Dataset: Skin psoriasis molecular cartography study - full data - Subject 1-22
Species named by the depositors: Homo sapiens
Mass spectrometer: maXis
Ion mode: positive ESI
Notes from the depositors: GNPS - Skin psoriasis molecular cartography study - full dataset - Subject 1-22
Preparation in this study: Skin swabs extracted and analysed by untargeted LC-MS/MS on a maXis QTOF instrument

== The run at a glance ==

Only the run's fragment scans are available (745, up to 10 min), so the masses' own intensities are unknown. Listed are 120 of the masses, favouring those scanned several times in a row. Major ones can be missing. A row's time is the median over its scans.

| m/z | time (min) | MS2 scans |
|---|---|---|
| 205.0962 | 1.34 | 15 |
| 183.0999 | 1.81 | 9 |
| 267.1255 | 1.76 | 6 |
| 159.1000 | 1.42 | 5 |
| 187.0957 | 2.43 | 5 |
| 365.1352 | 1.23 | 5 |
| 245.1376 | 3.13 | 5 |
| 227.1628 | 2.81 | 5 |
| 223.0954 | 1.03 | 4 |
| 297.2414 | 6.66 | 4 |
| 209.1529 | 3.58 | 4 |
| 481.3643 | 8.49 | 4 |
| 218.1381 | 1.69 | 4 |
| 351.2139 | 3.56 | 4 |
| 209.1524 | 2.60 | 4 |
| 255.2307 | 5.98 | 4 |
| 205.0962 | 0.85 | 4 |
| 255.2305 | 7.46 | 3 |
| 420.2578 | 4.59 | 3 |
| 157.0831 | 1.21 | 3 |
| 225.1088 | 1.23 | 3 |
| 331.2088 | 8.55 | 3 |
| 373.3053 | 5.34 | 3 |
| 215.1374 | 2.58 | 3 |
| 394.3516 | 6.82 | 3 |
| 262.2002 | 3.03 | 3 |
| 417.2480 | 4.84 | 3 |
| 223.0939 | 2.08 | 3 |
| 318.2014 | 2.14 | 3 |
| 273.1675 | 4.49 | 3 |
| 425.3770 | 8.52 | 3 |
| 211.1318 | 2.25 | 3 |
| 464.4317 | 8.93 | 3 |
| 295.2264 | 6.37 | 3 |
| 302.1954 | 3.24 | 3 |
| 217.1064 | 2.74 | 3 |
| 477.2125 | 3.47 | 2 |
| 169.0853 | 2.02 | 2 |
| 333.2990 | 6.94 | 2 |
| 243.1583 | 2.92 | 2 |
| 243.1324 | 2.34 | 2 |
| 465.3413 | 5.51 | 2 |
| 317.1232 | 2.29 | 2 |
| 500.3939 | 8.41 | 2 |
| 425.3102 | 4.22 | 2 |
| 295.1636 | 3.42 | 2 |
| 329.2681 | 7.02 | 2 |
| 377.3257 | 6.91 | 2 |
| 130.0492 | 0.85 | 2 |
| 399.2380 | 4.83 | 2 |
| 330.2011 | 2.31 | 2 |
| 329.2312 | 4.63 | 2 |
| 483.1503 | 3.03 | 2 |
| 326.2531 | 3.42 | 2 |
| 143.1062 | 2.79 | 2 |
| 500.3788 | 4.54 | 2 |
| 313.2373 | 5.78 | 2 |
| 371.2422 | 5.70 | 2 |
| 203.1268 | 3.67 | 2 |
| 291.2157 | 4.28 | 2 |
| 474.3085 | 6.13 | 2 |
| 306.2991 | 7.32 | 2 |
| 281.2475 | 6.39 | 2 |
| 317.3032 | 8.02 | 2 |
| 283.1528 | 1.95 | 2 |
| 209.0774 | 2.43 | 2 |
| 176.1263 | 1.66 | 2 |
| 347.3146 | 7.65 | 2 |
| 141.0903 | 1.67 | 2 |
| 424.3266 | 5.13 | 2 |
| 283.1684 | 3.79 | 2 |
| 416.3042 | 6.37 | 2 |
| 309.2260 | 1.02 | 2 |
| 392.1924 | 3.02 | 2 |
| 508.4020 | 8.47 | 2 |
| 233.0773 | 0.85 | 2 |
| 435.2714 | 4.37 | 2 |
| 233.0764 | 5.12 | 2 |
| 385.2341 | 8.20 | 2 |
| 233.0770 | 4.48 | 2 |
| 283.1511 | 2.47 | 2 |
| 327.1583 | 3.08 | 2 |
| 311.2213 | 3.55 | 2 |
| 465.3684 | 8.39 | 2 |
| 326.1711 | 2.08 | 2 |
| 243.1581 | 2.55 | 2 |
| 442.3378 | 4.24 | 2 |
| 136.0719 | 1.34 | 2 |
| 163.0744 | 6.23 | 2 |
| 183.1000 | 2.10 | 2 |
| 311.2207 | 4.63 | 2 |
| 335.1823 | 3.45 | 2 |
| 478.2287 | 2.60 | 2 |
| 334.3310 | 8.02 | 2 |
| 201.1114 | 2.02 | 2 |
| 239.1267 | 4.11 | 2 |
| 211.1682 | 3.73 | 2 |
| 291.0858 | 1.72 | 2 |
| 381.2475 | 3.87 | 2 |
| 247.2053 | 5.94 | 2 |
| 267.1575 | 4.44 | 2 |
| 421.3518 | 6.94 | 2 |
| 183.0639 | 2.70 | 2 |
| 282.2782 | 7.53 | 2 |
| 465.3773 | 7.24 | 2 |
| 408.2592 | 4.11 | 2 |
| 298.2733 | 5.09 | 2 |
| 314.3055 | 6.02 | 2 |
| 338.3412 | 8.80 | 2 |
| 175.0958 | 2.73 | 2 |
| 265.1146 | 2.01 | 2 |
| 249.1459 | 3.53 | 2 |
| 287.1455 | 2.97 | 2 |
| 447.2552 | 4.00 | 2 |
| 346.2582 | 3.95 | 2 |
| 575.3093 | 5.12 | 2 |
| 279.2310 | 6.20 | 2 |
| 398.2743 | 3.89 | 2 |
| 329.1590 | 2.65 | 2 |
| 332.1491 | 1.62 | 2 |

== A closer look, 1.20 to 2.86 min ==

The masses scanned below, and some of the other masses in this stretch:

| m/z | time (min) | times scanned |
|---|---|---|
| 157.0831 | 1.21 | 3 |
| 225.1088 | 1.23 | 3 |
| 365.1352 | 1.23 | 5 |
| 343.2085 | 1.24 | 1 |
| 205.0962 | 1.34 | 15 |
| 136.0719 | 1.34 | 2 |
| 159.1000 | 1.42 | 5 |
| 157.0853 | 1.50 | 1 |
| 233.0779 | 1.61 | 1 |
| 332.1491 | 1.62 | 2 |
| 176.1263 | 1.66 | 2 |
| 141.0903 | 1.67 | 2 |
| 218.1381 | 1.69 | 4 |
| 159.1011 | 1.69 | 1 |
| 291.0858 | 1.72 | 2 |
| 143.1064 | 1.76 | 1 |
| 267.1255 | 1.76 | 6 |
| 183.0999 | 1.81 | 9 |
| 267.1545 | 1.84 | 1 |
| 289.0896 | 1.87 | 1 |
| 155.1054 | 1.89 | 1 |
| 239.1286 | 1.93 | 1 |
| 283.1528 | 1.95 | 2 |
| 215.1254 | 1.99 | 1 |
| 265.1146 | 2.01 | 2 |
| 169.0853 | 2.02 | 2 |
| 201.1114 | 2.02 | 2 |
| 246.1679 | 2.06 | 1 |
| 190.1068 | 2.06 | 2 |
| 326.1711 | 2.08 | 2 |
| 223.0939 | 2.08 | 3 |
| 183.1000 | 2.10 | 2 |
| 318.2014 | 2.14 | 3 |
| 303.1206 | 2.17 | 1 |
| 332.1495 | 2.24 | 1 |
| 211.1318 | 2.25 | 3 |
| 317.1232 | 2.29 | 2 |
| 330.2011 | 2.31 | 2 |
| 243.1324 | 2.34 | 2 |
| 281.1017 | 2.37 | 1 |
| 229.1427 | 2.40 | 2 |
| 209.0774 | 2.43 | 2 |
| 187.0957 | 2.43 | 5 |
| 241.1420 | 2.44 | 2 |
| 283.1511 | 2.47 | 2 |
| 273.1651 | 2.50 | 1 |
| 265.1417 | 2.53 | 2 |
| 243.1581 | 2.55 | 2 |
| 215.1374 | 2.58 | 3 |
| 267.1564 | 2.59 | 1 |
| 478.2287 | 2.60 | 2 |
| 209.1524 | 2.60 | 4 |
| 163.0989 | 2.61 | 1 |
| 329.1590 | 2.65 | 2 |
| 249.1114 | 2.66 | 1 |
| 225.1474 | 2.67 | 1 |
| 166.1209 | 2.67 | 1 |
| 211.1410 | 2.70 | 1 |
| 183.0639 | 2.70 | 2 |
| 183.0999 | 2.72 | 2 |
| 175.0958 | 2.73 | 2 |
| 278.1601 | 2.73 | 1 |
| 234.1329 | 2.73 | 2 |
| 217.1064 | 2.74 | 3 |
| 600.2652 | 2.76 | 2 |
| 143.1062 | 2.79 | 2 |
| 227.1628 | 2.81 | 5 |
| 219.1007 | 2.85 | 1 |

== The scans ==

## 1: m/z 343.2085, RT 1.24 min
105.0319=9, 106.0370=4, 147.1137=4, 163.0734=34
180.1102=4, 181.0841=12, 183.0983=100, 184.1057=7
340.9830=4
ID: Ion formula C16H32NaO6+; adduct and structure open.

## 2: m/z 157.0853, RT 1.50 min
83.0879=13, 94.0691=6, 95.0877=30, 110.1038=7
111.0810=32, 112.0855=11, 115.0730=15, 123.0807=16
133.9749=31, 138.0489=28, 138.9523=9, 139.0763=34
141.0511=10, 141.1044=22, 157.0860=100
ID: Precursor loses C2H2O to 115.0730. Tentative composition C8H13O3+.

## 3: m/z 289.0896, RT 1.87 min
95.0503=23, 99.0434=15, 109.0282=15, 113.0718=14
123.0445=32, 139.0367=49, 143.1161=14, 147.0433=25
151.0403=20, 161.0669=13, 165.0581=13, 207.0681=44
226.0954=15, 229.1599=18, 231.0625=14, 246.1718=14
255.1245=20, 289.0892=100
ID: Fragments with one fitting formula: 123.0445 C7H7O2+. Formula: undetermined. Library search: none.

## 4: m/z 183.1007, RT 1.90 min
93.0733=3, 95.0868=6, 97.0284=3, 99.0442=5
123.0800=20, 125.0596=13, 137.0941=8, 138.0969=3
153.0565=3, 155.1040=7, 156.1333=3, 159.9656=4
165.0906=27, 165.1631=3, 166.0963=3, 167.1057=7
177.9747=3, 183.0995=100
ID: Ion C10H15O3+, likely [M+H]+ of C10H14O3; structure open.

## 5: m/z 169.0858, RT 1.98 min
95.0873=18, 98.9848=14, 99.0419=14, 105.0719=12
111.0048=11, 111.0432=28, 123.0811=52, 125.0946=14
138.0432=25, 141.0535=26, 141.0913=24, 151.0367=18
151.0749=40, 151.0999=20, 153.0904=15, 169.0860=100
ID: Precursor loses H2O to 151.0749, CO to 141.0913, C2H4 to 141.0535, CO2 to 125.0946. Ion C9H13O3+, likely [M+H]+ of C9H12O3; structure open.

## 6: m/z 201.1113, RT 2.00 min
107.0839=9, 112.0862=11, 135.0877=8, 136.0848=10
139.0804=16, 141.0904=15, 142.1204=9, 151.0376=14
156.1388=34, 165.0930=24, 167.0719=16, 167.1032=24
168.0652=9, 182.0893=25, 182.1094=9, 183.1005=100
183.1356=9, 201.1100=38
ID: Precursor loses H2O to 183.1005, C2H4O2 to 141.0904. Tentative composition C10H17O4+.

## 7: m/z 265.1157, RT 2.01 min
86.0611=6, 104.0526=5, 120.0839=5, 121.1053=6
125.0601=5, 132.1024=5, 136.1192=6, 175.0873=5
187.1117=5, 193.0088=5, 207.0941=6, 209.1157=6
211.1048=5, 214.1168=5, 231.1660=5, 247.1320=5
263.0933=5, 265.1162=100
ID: Tentative composition C13H17N2O4+. This spectrum alone may not be enough to confirm it.

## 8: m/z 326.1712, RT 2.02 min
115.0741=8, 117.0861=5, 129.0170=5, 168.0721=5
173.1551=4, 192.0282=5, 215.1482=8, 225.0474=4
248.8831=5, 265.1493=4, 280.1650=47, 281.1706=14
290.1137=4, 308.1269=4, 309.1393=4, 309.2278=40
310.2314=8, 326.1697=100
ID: Precursor loses CH2O2 to 280.1650. Tentative composition C15H24N3O5+. This scan alone may not settle the call.

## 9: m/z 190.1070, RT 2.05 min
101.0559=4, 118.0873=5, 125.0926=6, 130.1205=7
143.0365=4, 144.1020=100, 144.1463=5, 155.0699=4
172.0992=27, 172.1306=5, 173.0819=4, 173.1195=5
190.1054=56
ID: Precursor loses CH2O2 to 144.1020. Ion formula C8H16NO4+; adduct and structure open. Class: Carboxylic acids and derivatives. This scan alone may not settle the call.

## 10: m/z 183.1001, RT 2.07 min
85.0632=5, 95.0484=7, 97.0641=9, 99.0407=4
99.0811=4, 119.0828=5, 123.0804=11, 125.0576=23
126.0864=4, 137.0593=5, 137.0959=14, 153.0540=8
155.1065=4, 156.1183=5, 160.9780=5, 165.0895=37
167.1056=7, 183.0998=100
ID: Precursor loses H2O to 165.0895, CH2O2 + H2O to 119.0828. Tentative composition C10H15O3+.

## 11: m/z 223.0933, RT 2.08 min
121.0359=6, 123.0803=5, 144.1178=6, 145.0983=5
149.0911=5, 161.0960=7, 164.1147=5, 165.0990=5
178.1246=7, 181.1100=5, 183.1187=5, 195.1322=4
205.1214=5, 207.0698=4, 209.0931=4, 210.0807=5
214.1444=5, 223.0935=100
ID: Precursor loses C2H2O3 to 149.0911. Tentative composition C10H16NaO4+. This scan alone may not settle the call.

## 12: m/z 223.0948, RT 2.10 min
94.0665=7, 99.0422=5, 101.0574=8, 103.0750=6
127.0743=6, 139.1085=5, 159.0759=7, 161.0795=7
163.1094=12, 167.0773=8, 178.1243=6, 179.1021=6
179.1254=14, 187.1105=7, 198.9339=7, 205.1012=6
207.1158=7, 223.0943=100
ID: Tentative composition C10H16NaO4+. This scan alone may not settle the call.

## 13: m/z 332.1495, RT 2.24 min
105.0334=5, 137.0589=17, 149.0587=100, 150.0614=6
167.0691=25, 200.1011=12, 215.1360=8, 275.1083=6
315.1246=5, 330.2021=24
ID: Ion formula C18H22NO5+; adduct and structure open.

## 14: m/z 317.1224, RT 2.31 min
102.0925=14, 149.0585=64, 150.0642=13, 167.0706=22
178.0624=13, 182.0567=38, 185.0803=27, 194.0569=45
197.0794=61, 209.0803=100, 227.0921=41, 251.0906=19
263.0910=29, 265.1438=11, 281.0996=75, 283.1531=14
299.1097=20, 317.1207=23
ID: Ion formula C14H21O8+; adduct and structure open.

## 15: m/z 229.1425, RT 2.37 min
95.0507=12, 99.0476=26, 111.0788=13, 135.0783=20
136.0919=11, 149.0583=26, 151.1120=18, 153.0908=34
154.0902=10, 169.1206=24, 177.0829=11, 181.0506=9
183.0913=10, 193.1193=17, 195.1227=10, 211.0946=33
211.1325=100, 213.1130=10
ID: Ion formula C12H21O4+; adduct and structure open.

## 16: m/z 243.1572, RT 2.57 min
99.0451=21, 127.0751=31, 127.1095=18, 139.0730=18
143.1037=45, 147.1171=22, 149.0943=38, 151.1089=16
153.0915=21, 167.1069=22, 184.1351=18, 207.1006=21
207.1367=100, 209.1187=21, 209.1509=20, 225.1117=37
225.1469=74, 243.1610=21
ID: Precursor loses H2O to 225.1469. Ion formula C13H23O4+; adduct and structure open. This scan alone may not settle the call.

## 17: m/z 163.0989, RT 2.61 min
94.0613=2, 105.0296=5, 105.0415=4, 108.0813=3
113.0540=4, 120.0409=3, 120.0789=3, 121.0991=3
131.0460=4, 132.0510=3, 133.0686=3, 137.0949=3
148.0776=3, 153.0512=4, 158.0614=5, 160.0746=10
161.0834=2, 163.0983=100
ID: Fragments with one fitting formula: 108.0813 C7H10N+. Formula: undetermined. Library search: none.

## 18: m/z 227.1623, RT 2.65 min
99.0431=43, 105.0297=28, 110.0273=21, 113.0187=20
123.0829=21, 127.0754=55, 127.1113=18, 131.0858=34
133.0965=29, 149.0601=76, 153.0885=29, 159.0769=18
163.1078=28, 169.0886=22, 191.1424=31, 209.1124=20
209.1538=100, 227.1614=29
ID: Ion formula C13H23O3+; adduct and structure open. This scan alone may not settle the call. Much of the strong signal is not assigned to this ion.

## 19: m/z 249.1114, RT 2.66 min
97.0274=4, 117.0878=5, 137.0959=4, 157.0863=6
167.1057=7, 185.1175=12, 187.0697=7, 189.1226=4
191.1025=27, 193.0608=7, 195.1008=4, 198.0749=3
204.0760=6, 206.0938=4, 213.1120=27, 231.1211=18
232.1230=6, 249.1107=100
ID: Tentative composition C14H17O4+. This scan alone may not settle the call.

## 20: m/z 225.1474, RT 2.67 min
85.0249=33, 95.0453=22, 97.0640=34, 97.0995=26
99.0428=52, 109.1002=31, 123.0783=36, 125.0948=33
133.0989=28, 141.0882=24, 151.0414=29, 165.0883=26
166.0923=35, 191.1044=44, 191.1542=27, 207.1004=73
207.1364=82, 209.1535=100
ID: Precursor loses H2O to 207.1364. Fragments with one fitting formula: 109.1002 C8H13+, 97.0995 C7H13+. Formula: undetermined. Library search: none.

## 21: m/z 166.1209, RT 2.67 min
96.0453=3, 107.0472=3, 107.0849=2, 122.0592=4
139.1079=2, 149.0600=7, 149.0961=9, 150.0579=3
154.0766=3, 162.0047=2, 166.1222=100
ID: Precursor loses C3H9N to 107.0472. Fragments with one fitting formula: 149.0961 C10H13O+, 107.0849 C8H11+. Formula: undetermined. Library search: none.

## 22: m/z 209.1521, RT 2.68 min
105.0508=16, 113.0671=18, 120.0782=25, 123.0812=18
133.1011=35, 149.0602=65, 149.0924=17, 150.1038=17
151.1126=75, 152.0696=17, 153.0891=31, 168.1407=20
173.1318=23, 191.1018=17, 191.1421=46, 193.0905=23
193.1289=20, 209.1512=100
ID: Precursor loses C4H8 to 153.0891. Tentative composition C13H21O2+.

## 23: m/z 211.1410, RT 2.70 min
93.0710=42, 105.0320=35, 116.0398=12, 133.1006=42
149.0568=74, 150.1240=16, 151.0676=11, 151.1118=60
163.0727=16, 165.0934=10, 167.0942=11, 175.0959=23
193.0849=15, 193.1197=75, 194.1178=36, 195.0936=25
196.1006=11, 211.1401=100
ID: Formula: undetermined. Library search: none.

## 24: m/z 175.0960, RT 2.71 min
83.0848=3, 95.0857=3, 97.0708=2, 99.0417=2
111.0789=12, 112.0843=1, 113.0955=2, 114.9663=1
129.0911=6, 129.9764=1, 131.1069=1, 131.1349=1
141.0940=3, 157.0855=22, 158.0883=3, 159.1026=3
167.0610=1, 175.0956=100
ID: Precursor loses H2O to 157.0855, CH2O2 to 129.0911, CH2O2 + H2O to 111.0789. Ion C8H15O4+, likely [M+H]+ of C8H14O4; structure open.

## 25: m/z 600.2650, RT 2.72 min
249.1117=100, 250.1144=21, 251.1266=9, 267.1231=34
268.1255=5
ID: Ion formula C28H42NO13+; adduct and structure open. Class: Lignan glycosides.

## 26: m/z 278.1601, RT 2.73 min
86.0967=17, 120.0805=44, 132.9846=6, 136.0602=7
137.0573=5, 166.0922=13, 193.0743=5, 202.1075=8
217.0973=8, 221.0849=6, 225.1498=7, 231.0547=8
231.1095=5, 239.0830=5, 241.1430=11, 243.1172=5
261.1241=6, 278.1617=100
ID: Fragments with one fitting formula: 86.0967 C5H12N+. Often a marker: 86.0967 (leucine or isoleucine immonium); isomers are possible. Ranked ion formulas (unconfirmed): C12H24NO6+ 0.62. Top candidate: [M+H]+ of C12H23NO6. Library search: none.

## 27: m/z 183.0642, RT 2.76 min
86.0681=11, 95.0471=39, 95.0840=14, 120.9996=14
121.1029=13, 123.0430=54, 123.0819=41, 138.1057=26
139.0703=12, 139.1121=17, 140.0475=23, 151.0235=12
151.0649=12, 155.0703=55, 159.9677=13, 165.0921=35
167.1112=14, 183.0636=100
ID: Precursor loses C2H4O2 to 123.0430. Ion C9H11O4+, likely [M+H]+ of C9H10O4; structure open.

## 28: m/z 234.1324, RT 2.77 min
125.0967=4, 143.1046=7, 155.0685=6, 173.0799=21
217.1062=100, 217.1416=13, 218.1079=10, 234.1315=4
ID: Ion formula C10H20NO5+; adduct and structure open.

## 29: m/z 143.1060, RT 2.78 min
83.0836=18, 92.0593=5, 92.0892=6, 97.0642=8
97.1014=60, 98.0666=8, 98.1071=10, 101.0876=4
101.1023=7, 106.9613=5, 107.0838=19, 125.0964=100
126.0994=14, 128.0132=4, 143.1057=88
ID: Precursor loses 2 H2O to 107.0838, C2H4O2 to 83.0836. Ion C8H15O2+, likely [M+H]+ of C8H14O2; structure open. This scan alone may not settle the call.
Candidates for C8H14O2 [M+H]+, with the chance of each:
gamma-Octanolactone, CCCCC1CCC(=O)O1 9%
3,6-Octanedione, CCC(=O)CCC(=O)CC 4%
6-methylheptane-2,5-dione, CC(=O)CCC(=O)C(C)C 3%
3-methylheptane-2,6-dione, CC(=O)CCC(C)C(C)=O 3%
2,5-Octanedione, CCCC(=O)CCC(C)=O 3%
other 78%

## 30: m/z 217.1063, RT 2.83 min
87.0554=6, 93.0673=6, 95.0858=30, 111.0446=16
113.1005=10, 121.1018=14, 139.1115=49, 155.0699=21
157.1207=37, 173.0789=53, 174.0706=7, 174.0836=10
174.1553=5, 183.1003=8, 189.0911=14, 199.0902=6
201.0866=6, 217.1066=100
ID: Tentative composition C9H14N4NaO+. This scan alone may not settle the call.

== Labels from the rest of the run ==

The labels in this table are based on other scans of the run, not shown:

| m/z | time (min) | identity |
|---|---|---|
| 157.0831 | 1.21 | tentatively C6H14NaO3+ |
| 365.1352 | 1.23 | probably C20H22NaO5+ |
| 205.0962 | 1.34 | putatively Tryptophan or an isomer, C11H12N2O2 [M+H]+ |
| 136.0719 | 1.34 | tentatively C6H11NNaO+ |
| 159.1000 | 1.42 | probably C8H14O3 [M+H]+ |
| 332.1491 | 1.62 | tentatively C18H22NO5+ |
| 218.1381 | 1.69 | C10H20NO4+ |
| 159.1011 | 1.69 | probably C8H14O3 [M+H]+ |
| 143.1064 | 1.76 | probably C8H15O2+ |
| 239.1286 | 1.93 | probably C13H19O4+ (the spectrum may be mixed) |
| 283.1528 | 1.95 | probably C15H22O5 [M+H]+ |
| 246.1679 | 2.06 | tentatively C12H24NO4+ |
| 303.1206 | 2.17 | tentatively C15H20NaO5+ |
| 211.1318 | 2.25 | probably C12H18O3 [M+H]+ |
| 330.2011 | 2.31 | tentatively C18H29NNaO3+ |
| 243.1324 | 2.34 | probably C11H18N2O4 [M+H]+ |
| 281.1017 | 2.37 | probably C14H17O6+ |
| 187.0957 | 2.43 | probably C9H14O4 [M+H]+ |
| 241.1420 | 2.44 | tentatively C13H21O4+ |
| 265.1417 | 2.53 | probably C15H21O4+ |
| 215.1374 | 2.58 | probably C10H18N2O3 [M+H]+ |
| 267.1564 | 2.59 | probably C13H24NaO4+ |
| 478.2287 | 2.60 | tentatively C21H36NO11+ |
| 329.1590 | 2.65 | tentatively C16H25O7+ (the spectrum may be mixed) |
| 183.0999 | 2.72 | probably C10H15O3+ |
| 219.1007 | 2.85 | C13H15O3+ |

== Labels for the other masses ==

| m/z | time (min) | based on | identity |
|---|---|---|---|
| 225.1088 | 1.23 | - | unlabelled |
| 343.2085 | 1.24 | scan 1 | C16H32NaO6+ |
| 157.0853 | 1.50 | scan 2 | tentatively C8H13O3+ |
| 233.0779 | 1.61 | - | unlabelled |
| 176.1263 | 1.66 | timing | probably [M+NH4]+ of the molecule that gives 159.1011 (C8H14O3) |
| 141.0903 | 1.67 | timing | probably [M+H-H2O]+ of the molecule that gives 159.1011 (C8H14O3) |
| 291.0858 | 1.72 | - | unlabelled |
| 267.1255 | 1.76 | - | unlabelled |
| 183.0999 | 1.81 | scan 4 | probably C10H14O3 [M+H]+ |
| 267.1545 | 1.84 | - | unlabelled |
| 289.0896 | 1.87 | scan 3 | unlabelled |
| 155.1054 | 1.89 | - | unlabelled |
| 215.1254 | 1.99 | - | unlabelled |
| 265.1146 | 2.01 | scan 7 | tentatively C13H17N2O4+ |
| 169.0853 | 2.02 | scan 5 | probably C9H12O3 [M+H]+ |
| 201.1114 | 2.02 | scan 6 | tentatively C10H17O4+ |
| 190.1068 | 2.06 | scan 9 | probably C8H16NO4+ |
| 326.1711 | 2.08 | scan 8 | tentatively C15H24N3O5+ |
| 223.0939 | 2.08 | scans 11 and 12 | tentatively C10H16NaO4+ |
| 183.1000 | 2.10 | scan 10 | tentatively C10H15O3+ |
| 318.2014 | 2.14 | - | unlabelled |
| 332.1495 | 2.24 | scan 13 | C18H22NO5+ |
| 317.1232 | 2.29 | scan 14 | C14H21O8+ |
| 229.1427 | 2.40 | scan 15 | C12H21O4+ |
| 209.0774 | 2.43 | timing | probably [M+Na]+ of the molecule that gives 187.0957 (C9H14O4) |
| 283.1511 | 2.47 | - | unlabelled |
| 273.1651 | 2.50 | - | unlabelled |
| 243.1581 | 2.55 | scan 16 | probably C13H23O4+ |
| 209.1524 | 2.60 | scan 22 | tentatively C13H21O2+ |
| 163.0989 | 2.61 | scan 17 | unlabelled |
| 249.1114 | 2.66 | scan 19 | tentatively C14H17O4+ |
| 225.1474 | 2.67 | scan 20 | unlabelled |
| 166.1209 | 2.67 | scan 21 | unlabelled |
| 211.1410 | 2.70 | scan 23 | unlabelled |
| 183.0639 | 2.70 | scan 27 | probably C9H10O4 [M+H]+ |
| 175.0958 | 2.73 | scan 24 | probably C8H14O4 [M+H]+ |
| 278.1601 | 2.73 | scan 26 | unlabelled |
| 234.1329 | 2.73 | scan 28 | C10H20NO5+ |
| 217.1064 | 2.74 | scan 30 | tentatively C9H14N4NaO+ |
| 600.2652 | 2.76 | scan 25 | C28H42NO13+ |
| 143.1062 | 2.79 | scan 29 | probably C8H14O2 [M+H]+ |
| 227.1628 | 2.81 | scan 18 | probably C13H23O3+ (the spectrum may be mixed) |

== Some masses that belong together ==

- At 1.69 min, 3 masses probably come from one molecule, C8H14O3: 159.1011 [M+H]+, 176.1263 [M+NH4]+ and 141.0903 [M+H-H2O]+.
- At 2.43 min, 2 masses probably come from one molecule, C9H14O4: 187.0957 [M+H]+ and 209.0774 [M+Na]+.